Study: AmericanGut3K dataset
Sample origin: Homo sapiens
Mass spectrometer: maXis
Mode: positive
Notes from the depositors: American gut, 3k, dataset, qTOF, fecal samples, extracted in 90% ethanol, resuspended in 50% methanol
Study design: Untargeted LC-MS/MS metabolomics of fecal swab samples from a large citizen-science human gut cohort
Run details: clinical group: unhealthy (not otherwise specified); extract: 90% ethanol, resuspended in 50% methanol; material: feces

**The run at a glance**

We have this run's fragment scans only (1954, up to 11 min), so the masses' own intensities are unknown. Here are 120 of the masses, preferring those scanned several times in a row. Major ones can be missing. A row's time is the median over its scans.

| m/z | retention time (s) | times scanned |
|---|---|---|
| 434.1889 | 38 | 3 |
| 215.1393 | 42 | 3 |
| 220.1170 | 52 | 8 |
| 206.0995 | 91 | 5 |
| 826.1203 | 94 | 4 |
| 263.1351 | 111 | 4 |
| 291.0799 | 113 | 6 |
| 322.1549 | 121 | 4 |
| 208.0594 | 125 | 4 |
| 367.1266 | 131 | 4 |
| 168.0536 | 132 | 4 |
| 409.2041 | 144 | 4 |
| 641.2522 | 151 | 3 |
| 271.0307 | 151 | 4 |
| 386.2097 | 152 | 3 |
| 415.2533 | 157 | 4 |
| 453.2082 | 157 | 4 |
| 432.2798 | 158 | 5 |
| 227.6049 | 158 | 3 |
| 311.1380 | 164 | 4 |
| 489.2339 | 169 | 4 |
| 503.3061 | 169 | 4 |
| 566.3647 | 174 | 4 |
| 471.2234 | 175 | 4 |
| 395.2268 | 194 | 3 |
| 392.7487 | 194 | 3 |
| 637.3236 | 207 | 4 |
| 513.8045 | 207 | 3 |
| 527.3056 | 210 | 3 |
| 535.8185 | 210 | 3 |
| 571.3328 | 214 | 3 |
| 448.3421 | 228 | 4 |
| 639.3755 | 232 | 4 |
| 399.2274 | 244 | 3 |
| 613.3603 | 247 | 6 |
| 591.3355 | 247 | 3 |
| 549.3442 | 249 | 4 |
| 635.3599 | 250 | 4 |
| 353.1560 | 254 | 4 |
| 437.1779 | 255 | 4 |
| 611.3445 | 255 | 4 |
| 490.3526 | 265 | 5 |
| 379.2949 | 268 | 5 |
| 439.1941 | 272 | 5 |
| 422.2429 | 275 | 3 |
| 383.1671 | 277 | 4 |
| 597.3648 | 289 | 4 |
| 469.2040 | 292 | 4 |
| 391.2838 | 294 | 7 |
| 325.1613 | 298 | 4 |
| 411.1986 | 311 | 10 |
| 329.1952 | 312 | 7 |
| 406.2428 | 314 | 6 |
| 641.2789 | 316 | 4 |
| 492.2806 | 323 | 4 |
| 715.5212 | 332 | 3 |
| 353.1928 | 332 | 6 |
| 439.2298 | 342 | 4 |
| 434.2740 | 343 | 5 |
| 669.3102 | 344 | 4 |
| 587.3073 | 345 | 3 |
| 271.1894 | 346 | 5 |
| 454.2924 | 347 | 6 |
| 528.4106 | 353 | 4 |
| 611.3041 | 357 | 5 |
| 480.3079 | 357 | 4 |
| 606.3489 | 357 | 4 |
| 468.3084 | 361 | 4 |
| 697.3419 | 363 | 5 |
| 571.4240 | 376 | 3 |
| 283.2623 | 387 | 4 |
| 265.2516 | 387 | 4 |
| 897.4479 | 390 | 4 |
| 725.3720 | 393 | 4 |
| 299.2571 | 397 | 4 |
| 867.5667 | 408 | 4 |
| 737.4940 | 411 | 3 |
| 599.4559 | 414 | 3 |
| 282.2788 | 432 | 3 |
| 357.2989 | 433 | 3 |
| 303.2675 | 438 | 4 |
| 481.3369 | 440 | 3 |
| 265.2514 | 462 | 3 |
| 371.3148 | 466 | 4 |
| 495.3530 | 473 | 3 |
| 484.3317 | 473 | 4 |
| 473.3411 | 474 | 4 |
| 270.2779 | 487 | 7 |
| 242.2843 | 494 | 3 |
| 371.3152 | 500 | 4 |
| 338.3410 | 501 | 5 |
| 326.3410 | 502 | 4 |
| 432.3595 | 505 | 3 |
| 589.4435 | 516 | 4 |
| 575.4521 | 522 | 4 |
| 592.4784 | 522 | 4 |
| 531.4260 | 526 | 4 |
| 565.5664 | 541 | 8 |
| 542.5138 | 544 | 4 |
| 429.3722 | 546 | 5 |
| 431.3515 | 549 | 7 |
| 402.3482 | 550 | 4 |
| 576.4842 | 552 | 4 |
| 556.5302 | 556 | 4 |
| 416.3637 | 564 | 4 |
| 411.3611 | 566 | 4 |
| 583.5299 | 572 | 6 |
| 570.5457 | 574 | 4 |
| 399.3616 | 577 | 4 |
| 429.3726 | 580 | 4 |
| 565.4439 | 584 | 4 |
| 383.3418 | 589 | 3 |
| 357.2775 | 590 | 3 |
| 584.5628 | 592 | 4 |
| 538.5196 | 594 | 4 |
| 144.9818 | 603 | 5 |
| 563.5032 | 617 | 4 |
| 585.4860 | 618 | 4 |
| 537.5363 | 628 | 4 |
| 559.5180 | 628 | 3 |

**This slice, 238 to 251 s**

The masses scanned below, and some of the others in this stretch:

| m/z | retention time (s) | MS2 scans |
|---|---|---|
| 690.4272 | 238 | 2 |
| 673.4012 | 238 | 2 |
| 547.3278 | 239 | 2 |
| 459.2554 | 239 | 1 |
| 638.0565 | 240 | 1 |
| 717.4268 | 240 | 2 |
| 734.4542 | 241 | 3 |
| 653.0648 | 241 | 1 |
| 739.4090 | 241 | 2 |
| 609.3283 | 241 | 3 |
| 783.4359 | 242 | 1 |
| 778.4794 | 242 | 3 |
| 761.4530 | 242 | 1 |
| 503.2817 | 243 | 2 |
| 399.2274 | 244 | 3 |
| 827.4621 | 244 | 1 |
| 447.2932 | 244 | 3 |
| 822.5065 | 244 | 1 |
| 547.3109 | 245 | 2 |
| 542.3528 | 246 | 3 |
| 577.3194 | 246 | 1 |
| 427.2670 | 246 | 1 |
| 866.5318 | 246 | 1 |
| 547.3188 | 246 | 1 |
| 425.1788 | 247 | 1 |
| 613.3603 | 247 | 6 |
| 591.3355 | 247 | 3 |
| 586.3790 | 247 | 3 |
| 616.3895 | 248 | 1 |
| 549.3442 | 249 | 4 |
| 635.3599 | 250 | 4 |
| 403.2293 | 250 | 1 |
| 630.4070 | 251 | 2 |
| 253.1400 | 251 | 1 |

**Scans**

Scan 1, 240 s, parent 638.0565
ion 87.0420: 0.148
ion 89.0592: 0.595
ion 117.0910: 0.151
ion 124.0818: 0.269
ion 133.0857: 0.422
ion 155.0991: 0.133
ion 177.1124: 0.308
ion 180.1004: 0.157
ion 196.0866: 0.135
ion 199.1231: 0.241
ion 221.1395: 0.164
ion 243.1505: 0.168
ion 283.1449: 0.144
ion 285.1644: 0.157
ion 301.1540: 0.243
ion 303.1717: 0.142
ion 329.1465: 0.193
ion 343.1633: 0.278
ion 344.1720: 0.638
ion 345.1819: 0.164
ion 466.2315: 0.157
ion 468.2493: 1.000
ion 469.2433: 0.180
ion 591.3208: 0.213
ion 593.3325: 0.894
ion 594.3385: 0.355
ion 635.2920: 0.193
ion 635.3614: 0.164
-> By mass alone: 133.0857 C6H13O3+, 117.0910 C6H13O2+, 89.0592 C4H9O2+. Possible markers: 133.0857 (polyethylene glycol unit), 89.0592 (polyethylene glycol unit). No formula scored well. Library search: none.

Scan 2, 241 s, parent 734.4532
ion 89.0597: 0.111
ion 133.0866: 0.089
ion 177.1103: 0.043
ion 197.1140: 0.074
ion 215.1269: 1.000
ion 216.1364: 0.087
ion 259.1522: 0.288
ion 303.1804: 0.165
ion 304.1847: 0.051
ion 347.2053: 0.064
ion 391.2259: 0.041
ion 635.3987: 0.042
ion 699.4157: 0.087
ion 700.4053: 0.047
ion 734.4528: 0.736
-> Likely formula C33H64O16 ([M+NH4]+, ion C33H68NO16+). Estimated probability 0.82.
Fragment ions:
m/z 89.0597 C4H9O2+
m/z 177.1103 C8H17O4+
m/z 215.1269 C11H19O4+
m/z 216.1364 C14H18NO+
m/z 259.1522 C13H23O5+
m/z 303.1804 C15H27O6+
m/z 347.2053 C17H31O7+
m/z 391.2259 C26H31O3+
m/z 635.3987 C32H59O12+
m/z 699.4157 C33H63O15+ (H2O + NH3 lost)
m/z 700.4053 C32H62NO15+
m/z 734.4528 C33H68NO16+ precursor

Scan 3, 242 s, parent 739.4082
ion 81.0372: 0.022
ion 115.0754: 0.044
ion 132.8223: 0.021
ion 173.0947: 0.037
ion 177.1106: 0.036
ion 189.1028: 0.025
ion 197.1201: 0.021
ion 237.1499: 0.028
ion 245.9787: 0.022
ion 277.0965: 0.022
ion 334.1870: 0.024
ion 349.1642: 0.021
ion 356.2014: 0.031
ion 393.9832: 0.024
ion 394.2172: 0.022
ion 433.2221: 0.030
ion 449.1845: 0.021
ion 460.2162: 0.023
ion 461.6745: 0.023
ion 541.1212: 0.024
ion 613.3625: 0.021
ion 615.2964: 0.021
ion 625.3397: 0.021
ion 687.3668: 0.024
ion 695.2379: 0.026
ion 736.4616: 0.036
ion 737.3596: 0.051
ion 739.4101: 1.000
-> Comes out with scan 2, and together they fit one molecule, C33H64O16, as [M+NH4]+ there and [M+Na]+ here. That would make the ion C33H64NaO16+.

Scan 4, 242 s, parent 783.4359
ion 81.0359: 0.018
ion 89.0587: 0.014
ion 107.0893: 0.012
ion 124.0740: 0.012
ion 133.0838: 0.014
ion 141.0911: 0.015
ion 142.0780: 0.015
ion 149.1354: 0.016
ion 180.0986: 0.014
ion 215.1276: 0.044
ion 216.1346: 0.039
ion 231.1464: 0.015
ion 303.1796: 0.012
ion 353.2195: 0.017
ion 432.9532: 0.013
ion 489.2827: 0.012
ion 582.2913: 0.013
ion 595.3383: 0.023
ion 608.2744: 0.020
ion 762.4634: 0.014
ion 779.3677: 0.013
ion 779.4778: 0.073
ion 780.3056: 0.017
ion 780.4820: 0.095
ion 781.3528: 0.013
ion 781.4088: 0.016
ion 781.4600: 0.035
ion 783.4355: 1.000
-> Ion formula probably C35H68NaO17+. Another ion of the same compound would help confirm this.

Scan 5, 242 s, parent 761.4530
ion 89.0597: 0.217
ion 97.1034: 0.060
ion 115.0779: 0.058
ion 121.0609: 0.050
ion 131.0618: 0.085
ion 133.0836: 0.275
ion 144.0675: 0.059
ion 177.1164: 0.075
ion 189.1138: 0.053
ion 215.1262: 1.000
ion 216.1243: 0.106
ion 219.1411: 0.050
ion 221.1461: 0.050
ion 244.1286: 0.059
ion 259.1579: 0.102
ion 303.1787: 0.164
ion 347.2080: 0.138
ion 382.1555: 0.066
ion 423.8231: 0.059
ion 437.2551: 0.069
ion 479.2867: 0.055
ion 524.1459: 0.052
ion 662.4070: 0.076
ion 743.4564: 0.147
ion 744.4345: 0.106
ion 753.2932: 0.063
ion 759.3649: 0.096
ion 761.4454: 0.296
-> Likely formula C35H68O17 ([M+H]+, ion C35H69O17+). This scan alone may not settle the call. Estimated probability 0.87.
Possible structures for C35H68O17 [M+H]+ (probability):
O=C(O)CCCCCCCC(=O)OCCOCCOCCOCCOCCOCCOCCOCCOCCOCCOCCOCCOCCO (in silico), p=0.15
something else, p=0.85
Fragment ions:
m/z 89.0597 C4H9O2+
m/z 215.1262 C11H19O4+
m/z 303.1787 C15H27O6+
m/z 761.4454 C35H69O17+ precursor

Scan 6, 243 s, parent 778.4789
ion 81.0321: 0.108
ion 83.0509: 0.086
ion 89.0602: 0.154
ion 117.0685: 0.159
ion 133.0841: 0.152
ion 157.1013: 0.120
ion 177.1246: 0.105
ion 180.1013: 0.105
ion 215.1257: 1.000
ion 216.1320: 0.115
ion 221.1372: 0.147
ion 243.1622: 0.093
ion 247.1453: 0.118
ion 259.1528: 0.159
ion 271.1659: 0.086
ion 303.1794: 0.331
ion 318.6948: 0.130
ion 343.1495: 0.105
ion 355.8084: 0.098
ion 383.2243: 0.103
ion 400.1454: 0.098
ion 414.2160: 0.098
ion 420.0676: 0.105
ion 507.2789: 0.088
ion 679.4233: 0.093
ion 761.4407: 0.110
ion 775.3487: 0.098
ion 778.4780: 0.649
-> Elutes with scan 5, and the two masses fit one molecule, C35H68O17, as [M+H]+ there and [M+NH4]+ here. The ion is then C35H72NO17+.
Possible structures for C35H68O17 [M+NH4]+ (probability):
O=C(O)CCCCCCCC(=O)OCCOCCOCCOCCOCCOCCOCCOCCOCCOCCOCCOCCOCCO (in silico), p=0.16
something else, p=0.84
Fragment ions:
m/z 81.0321 C5H5O+
m/z 89.0602 C4H9O2+
m/z 117.0685 C9H9+
m/z 157.1013 C12H13+
m/z 180.1013 C10H14NO2+
m/z 215.1257 C11H19O4+
m/z 221.1372 C10H21O5+
m/z 259.1528 C13H23O5+
m/z 303.1794 C15H27O6+
m/z 383.2243 C17H35O9+
m/z 400.1454 C14H26NO12+
m/z 679.4233 C34H63O13+
m/z 778.4780 C35H72NO17+ precursor

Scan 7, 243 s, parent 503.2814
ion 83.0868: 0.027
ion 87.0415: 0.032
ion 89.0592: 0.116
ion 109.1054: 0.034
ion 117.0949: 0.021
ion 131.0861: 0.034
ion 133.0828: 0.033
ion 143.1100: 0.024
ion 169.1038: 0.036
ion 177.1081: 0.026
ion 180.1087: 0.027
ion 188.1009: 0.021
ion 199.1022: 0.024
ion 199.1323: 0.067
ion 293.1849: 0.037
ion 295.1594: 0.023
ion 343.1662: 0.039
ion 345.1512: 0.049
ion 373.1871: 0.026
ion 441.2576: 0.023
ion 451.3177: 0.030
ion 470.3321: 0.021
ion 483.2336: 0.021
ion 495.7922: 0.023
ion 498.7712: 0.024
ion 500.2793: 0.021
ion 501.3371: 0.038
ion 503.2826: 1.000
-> Ion formula probably C23H44NaO10+. Another ion of the same compound would help confirm this.

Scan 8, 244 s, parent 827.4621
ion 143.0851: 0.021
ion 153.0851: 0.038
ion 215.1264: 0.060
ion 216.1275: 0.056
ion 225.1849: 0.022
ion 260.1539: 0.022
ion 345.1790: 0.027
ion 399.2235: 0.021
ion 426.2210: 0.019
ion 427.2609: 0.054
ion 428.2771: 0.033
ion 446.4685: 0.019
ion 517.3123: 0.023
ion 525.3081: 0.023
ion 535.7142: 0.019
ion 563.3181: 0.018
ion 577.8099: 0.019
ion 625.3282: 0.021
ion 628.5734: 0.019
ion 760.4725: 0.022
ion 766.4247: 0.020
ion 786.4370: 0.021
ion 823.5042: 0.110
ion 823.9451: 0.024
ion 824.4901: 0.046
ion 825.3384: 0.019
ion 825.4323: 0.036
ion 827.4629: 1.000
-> Ion formula probably C37H72NaO18+. Another ion of the same compound would help confirm this.

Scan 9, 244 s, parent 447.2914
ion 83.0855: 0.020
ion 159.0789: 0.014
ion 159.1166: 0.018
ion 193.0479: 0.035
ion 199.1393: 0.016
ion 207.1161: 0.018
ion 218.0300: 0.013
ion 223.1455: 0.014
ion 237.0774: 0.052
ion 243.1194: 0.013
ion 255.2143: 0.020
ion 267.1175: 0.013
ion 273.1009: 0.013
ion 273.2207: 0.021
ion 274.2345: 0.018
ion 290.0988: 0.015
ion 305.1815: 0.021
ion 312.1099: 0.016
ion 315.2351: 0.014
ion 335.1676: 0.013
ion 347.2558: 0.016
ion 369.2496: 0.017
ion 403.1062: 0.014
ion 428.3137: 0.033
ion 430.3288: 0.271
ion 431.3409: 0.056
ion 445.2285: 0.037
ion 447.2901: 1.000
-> Ion formula probably C21H44NaO8+. Another ion of the same compound would help confirm this.

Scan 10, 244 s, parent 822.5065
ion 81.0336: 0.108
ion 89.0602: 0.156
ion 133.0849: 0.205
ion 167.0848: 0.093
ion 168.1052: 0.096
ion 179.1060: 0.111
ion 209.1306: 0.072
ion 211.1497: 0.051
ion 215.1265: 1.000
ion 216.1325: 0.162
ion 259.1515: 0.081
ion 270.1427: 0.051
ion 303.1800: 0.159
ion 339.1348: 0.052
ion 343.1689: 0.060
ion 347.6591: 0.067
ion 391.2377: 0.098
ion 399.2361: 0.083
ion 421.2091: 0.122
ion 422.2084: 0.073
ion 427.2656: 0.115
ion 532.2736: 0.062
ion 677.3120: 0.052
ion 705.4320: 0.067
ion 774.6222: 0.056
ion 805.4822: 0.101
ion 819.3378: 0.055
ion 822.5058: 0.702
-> Likely formula C37H72O18 ([M+NH4]+, ion C37H76NO18+). This scan alone may not settle the call. Estimated probability 0.80.
Possible structures for C37H72O18 [M+NH4]+ (probability):
O=C(O)CCCCCCCC(=O)OCCOCCOCCOCCOCCOCCOCCOCCOCCOCCOCCOCCOCCOCCO (in silico), p=0.14
something else, p=0.86
Fragment ions:
m/z 81.0336 C5H5O+
m/z 89.0602 C4H9O2+
m/z 133.0849 C6H13O3+
m/z 167.0848 C13H11+
m/z 179.1060 C11H15O2+
m/z 209.1306 C16H17+
m/z 215.1265 C11H19O4+
m/z 259.1515 C13H23O5+
m/z 303.1800 C15H27O6+
m/z 339.1348 C24H19O2+
m/z 343.1689 C24H23O2+
m/z 391.2377 C30H31+
m/z 399.2361 C21H35O7+
m/z 421.2091 C22H31NO7+•
m/z 422.2084 C29H28NO2+
m/z 427.2656 C23H39O7+
m/z 822.5058 C37H76NO18+ precursor

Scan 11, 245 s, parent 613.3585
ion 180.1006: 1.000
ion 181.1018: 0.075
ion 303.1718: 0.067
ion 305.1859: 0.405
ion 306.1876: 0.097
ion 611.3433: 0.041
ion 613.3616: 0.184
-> Ion formula probably C33H49N4O7+. Estimated probability 0.70. Class: Tetrapyrroles and derivatives.
Fragment ions:
m/z 180.1006 C10H14NO2+
m/z 303.1718 C22H23O+
m/z 305.1859 C17H25N2O3+
m/z 613.3616 C33H49N4O7+ precursor

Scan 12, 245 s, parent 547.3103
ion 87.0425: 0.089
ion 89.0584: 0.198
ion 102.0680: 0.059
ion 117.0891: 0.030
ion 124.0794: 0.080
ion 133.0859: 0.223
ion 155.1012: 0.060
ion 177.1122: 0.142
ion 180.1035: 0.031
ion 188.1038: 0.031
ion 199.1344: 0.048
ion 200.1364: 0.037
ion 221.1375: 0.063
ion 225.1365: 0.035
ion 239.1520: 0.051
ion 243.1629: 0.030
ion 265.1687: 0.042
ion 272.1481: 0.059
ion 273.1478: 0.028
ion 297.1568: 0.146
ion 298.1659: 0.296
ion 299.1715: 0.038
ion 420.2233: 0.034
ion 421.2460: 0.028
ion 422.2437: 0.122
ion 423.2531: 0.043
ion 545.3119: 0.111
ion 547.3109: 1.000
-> Ion formula probably C27H47O11+. This scan alone may not settle the call.

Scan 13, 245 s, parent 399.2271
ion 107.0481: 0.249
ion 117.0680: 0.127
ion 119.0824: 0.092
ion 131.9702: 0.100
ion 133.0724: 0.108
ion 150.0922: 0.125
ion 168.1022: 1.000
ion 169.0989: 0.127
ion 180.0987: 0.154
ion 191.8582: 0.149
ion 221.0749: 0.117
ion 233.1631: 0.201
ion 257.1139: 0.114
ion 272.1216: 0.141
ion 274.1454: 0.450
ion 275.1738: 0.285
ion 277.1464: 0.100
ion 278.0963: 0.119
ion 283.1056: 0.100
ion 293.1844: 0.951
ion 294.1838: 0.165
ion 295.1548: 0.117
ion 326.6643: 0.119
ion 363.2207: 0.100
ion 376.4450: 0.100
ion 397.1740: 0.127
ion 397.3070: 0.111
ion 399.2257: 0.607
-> Ion formula probably C23H31N2O4+. Estimated probability 0.57.
Fragment ions:
m/z 107.0481 C7H7O+
m/z 168.1022 C9H14NO2+
m/z 233.1631 C14H21N2O+
m/z 275.1738 C16H23N2O2+
m/z 277.1464 C19H19NO+•
m/z 283.1056 C16H15N2O3+
m/z 293.1844 C16H25N2O3+
m/z 294.1838 C20H24NO+
m/z 295.1548 C19H21NO2+•
m/z 399.2257 C23H31N2O4+ precursor

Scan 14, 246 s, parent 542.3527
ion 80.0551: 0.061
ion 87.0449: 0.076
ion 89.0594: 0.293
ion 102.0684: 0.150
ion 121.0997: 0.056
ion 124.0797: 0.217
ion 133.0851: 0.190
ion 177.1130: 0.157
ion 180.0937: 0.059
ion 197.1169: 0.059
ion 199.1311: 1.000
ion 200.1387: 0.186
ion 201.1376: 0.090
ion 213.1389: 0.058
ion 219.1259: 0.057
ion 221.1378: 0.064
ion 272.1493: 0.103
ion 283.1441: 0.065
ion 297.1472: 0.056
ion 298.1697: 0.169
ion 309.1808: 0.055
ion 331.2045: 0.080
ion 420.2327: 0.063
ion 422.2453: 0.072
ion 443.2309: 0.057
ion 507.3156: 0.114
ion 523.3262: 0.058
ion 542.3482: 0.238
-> Ion formula probably C25H52NO11+. This scan alone may not settle the call. Estimated probability 0.79.
Fragment ions:
m/z 89.0594 C4H9O2+
m/z 121.0997 C9H13+
m/z 133.0851 C6H13O3+
m/z 177.1130 C11H15NO+•
m/z 197.1169 C11H17O3+
m/z 199.1311 C11H19O3+
m/z 221.1378 C10H21O5+
m/z 272.1493 C13H22NO5+
m/z 297.1472 C19H21O3+
m/z 298.1697 C23H22+•
m/z 507.3156 C25H47O10+ (H2O + NH3 lost)
m/z 542.3482 C25H52NO11+ precursor

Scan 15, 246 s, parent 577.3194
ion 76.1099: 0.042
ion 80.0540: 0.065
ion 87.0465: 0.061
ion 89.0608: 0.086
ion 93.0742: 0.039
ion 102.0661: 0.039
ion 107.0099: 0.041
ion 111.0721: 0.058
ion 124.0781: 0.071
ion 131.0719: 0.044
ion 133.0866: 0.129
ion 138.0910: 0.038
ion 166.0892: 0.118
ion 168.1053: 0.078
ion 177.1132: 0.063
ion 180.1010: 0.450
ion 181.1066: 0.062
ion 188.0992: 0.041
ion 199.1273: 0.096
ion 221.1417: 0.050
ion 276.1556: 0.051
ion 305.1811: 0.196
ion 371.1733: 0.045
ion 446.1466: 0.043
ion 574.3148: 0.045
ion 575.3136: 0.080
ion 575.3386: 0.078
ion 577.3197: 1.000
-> Ion formula probably C28H49O12+. This scan alone may not settle the call.

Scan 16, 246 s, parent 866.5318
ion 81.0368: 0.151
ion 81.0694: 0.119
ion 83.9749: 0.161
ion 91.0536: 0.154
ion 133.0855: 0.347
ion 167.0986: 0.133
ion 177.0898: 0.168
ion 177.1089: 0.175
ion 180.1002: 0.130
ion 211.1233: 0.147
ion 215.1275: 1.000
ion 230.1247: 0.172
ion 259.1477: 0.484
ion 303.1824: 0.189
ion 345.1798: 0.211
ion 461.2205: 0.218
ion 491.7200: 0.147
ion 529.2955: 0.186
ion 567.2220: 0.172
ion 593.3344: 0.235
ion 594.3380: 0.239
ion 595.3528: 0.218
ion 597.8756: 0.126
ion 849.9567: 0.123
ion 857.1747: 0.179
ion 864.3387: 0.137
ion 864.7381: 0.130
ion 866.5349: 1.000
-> By mass alone: 91.0536 C7H7+, 81.0694 C6H9+. Possible markers: 91.0536 (benzyl or tropylium). No formula scored well. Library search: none.

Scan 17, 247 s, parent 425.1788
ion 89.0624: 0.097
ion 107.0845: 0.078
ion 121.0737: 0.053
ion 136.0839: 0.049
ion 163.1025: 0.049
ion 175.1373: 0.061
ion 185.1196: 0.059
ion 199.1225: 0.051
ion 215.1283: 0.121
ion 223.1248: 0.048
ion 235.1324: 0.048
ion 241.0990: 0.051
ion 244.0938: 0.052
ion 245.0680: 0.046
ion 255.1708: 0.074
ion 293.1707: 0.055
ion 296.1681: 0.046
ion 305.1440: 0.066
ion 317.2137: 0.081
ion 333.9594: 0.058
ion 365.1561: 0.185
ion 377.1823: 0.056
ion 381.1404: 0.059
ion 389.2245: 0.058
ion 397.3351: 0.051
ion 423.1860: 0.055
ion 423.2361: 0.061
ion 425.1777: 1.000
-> Precursor loses C2H4O2 to 365.1561. By mass alone: 107.0845 C8H11+. No formula scored well. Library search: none.

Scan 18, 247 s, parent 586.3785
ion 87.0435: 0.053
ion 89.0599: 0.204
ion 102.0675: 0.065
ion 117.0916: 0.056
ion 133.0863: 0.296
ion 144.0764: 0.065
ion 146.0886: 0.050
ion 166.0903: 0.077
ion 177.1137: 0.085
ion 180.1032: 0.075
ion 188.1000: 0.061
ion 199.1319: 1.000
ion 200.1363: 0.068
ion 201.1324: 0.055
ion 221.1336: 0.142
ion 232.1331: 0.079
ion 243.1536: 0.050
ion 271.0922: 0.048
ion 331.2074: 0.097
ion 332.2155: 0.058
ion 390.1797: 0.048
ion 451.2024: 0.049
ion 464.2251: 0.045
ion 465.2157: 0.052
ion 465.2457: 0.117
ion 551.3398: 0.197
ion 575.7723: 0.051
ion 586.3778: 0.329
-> Likely formula C27H52O12 ([M+NH4]+, ion C27H56NO12+). This scan alone may not settle the call. Estimated probability 0.75.
Fragment ions:
m/z 87.0435 C4H7O2+
m/z 89.0599 C4H9O2+
m/z 133.0863 C6H13O3+
m/z 199.1319 C11H19O3+
m/z 232.1331 C14H18NO2+
m/z 551.3398 C27H51O11+ (H2O + NH3 lost)
m/z 586.3778 C27H56NO12+ precursor

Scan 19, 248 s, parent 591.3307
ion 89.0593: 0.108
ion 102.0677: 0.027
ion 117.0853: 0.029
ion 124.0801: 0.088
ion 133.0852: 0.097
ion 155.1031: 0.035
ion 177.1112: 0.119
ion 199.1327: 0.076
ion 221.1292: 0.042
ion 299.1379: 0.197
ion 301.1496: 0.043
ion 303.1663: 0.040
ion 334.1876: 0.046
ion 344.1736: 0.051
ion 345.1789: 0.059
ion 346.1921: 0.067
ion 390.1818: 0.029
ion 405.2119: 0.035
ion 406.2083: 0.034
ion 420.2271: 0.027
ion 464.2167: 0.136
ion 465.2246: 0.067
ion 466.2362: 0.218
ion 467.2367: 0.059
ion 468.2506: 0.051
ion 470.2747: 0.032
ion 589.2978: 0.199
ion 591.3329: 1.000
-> Elutes with scan 18, and the two masses fit one molecule, C27H52O12, as [M+NH4]+ there and [M+Na]+ here. From this scan alone: By mass alone: 89.0593 C4H9O2+. Possible markers: 89.0593 (polyethylene glycol unit). No formula scored well. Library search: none.

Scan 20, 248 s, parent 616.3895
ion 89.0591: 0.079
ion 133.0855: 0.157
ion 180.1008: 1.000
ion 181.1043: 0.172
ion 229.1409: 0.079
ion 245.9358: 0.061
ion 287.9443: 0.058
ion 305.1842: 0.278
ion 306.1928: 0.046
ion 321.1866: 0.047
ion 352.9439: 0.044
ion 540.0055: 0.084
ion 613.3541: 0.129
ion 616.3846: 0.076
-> Ion formula probably C28H58NO13+. This scan alone may not settle the call. Estimated probability 0.87.
Fragment ions:
m/z 89.0591 C4H9O2+
m/z 133.0855 C6H13O3+
m/z 180.1008 C10H14NO2+
m/z 229.1409 C12H21O4+
m/z 616.3846 C28H58NO13+ precursor

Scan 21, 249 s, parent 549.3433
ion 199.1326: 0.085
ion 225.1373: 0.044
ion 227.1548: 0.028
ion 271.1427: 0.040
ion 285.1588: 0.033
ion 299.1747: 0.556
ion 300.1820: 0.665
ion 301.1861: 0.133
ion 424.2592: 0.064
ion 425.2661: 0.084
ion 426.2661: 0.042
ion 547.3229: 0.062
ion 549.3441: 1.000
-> Likely formula C32H44N4O4 ([M+H]+, ion C32H45N4O4+). Estimated probability 0.86. Class: Tetrapyrroles and derivatives. This scan alone may not settle the call.
Fragment ions:
m/z 199.1326 C11H19O3+
m/z 225.1373 C15H17N2+
m/z 227.1548 C15H19N2+
m/z 271.1427 C16H19N2O2+
m/z 285.1588 C17H21N2O2+
m/z 299.1747 C18H23N2O2+
m/z 300.1820 C18H24N2O2+•
m/z 425.2661 C27H37O4+
m/z 549.3441 C32H45N4O4+ precursor

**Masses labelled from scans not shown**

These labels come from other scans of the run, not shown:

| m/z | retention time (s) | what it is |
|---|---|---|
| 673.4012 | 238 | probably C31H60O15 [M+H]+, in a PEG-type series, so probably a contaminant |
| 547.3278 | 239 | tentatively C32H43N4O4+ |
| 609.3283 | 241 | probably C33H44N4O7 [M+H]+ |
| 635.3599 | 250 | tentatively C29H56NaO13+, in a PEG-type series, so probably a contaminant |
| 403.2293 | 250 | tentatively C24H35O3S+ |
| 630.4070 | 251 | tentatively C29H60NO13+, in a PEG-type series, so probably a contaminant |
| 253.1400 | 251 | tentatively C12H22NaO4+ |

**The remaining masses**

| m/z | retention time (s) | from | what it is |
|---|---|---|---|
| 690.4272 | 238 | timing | probably [M+NH4]+ of the molecule that gives 673.4012 (C31H60O15), in a PEG-type series, so probably a contaminant |
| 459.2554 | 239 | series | probably an ethoxylated polymer, one of a series 44.026 Da apart in neutral mass |
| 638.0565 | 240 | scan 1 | not assigned |
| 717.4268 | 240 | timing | probably [M+H]+ of the molecule that gives 734.4542 (C33H64O16), in a PEG-type series, so probably a contaminant |
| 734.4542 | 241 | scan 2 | probably C33H64O16 [M+NH4]+, in a PEG-type series, so probably a contaminant |
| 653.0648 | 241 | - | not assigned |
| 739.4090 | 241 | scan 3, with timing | probably [M+Na]+ of the molecule that gives 734.4542 (C33H64O16), in a PEG-type series, so probably a contaminant |
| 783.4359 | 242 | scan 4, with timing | probably [M+Na]+ of the molecule that gives 761.4530 (C35H68O17), in a PEG-type series, so probably a contaminant |
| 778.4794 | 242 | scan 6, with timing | probably [M+NH4]+ of the molecule that gives 761.4530 (C35H68O17), in a PEG-type series, so probably a contaminant |
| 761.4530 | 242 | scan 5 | probably C35H68O17 [M+H]+, in a PEG-type series, so probably a contaminant |
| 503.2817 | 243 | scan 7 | tentatively C23H44NaO10+, in a PEG-type series, so probably a contaminant |
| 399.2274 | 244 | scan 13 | tentatively C23H31N2O4+ |
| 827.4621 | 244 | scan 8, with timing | probably [M+Na]+ of the molecule that gives 822.5065 (C37H72O18), in a PEG-type series, so probably a contaminant |
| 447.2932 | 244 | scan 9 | tentatively C21H44NaO8+ |
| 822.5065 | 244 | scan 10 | probably C37H72O18 [M+NH4]+, in a PEG-type series, so probably a contaminant |
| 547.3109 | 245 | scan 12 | tentatively C27H47O11+, in a PEG-type series, so probably a contaminant |
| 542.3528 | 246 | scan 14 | tentatively C25H52NO11+, in a PEG-type series, so probably a contaminant |
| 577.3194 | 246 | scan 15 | tentatively C28H49O12+ |
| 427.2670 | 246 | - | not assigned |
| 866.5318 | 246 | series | probably an ethoxylated polymer, one of a series 44.026 Da apart in neutral mass |
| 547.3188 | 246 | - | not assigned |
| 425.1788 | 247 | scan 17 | not assigned |
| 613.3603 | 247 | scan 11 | tentatively C33H49N4O7+ |
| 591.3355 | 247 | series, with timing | probably [M+Na]+ of the molecule that gives 586.3790 (C27H52O12), in a PEG-type series, so probably a contaminant |
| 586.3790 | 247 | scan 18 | probably C27H52O12 [M+NH4]+, in a PEG-type series, so probably a contaminant |
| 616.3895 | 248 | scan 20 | tentatively C28H58NO13+ |
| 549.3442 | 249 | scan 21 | probably C32H44N4O4 [M+H]+ |

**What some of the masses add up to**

- At 238 s, 2 masses probably come from one molecule, C31H60O15, in a PEG-type series, so probably a contaminant: 673.4012 [M+H]+ and 690.4272 [M+NH4]+.
- At 241 s, 3 masses probably come from one molecule, C33H64O16, in a PEG-type series, so probably a contaminant: 734.4542 [M+NH4]+, 717.4268 [M+H]+ and 739.4090 [M+Na]+.
- At 242 s, 3 masses probably come from one molecule, C35H68O17, in a PEG-type series, so probably a contaminant: 761.4530 [M+H]+, 783.4359 [M+Na]+ and 778.4794 [M+NH4]+.
- At 244 s, 2 masses probably come from one molecule, C37H72O18, in a PEG-type series, so probably a contaminant: 822.5065 [M+NH4]+ and 827.4621 [M+Na]+.
- At 247 s, 2 masses probably come from one molecule, C27H52O12, in a PEG-type series, so probably a contaminant: 586.3790 [M+NH4]+ and 591.3355 [M+Na]+.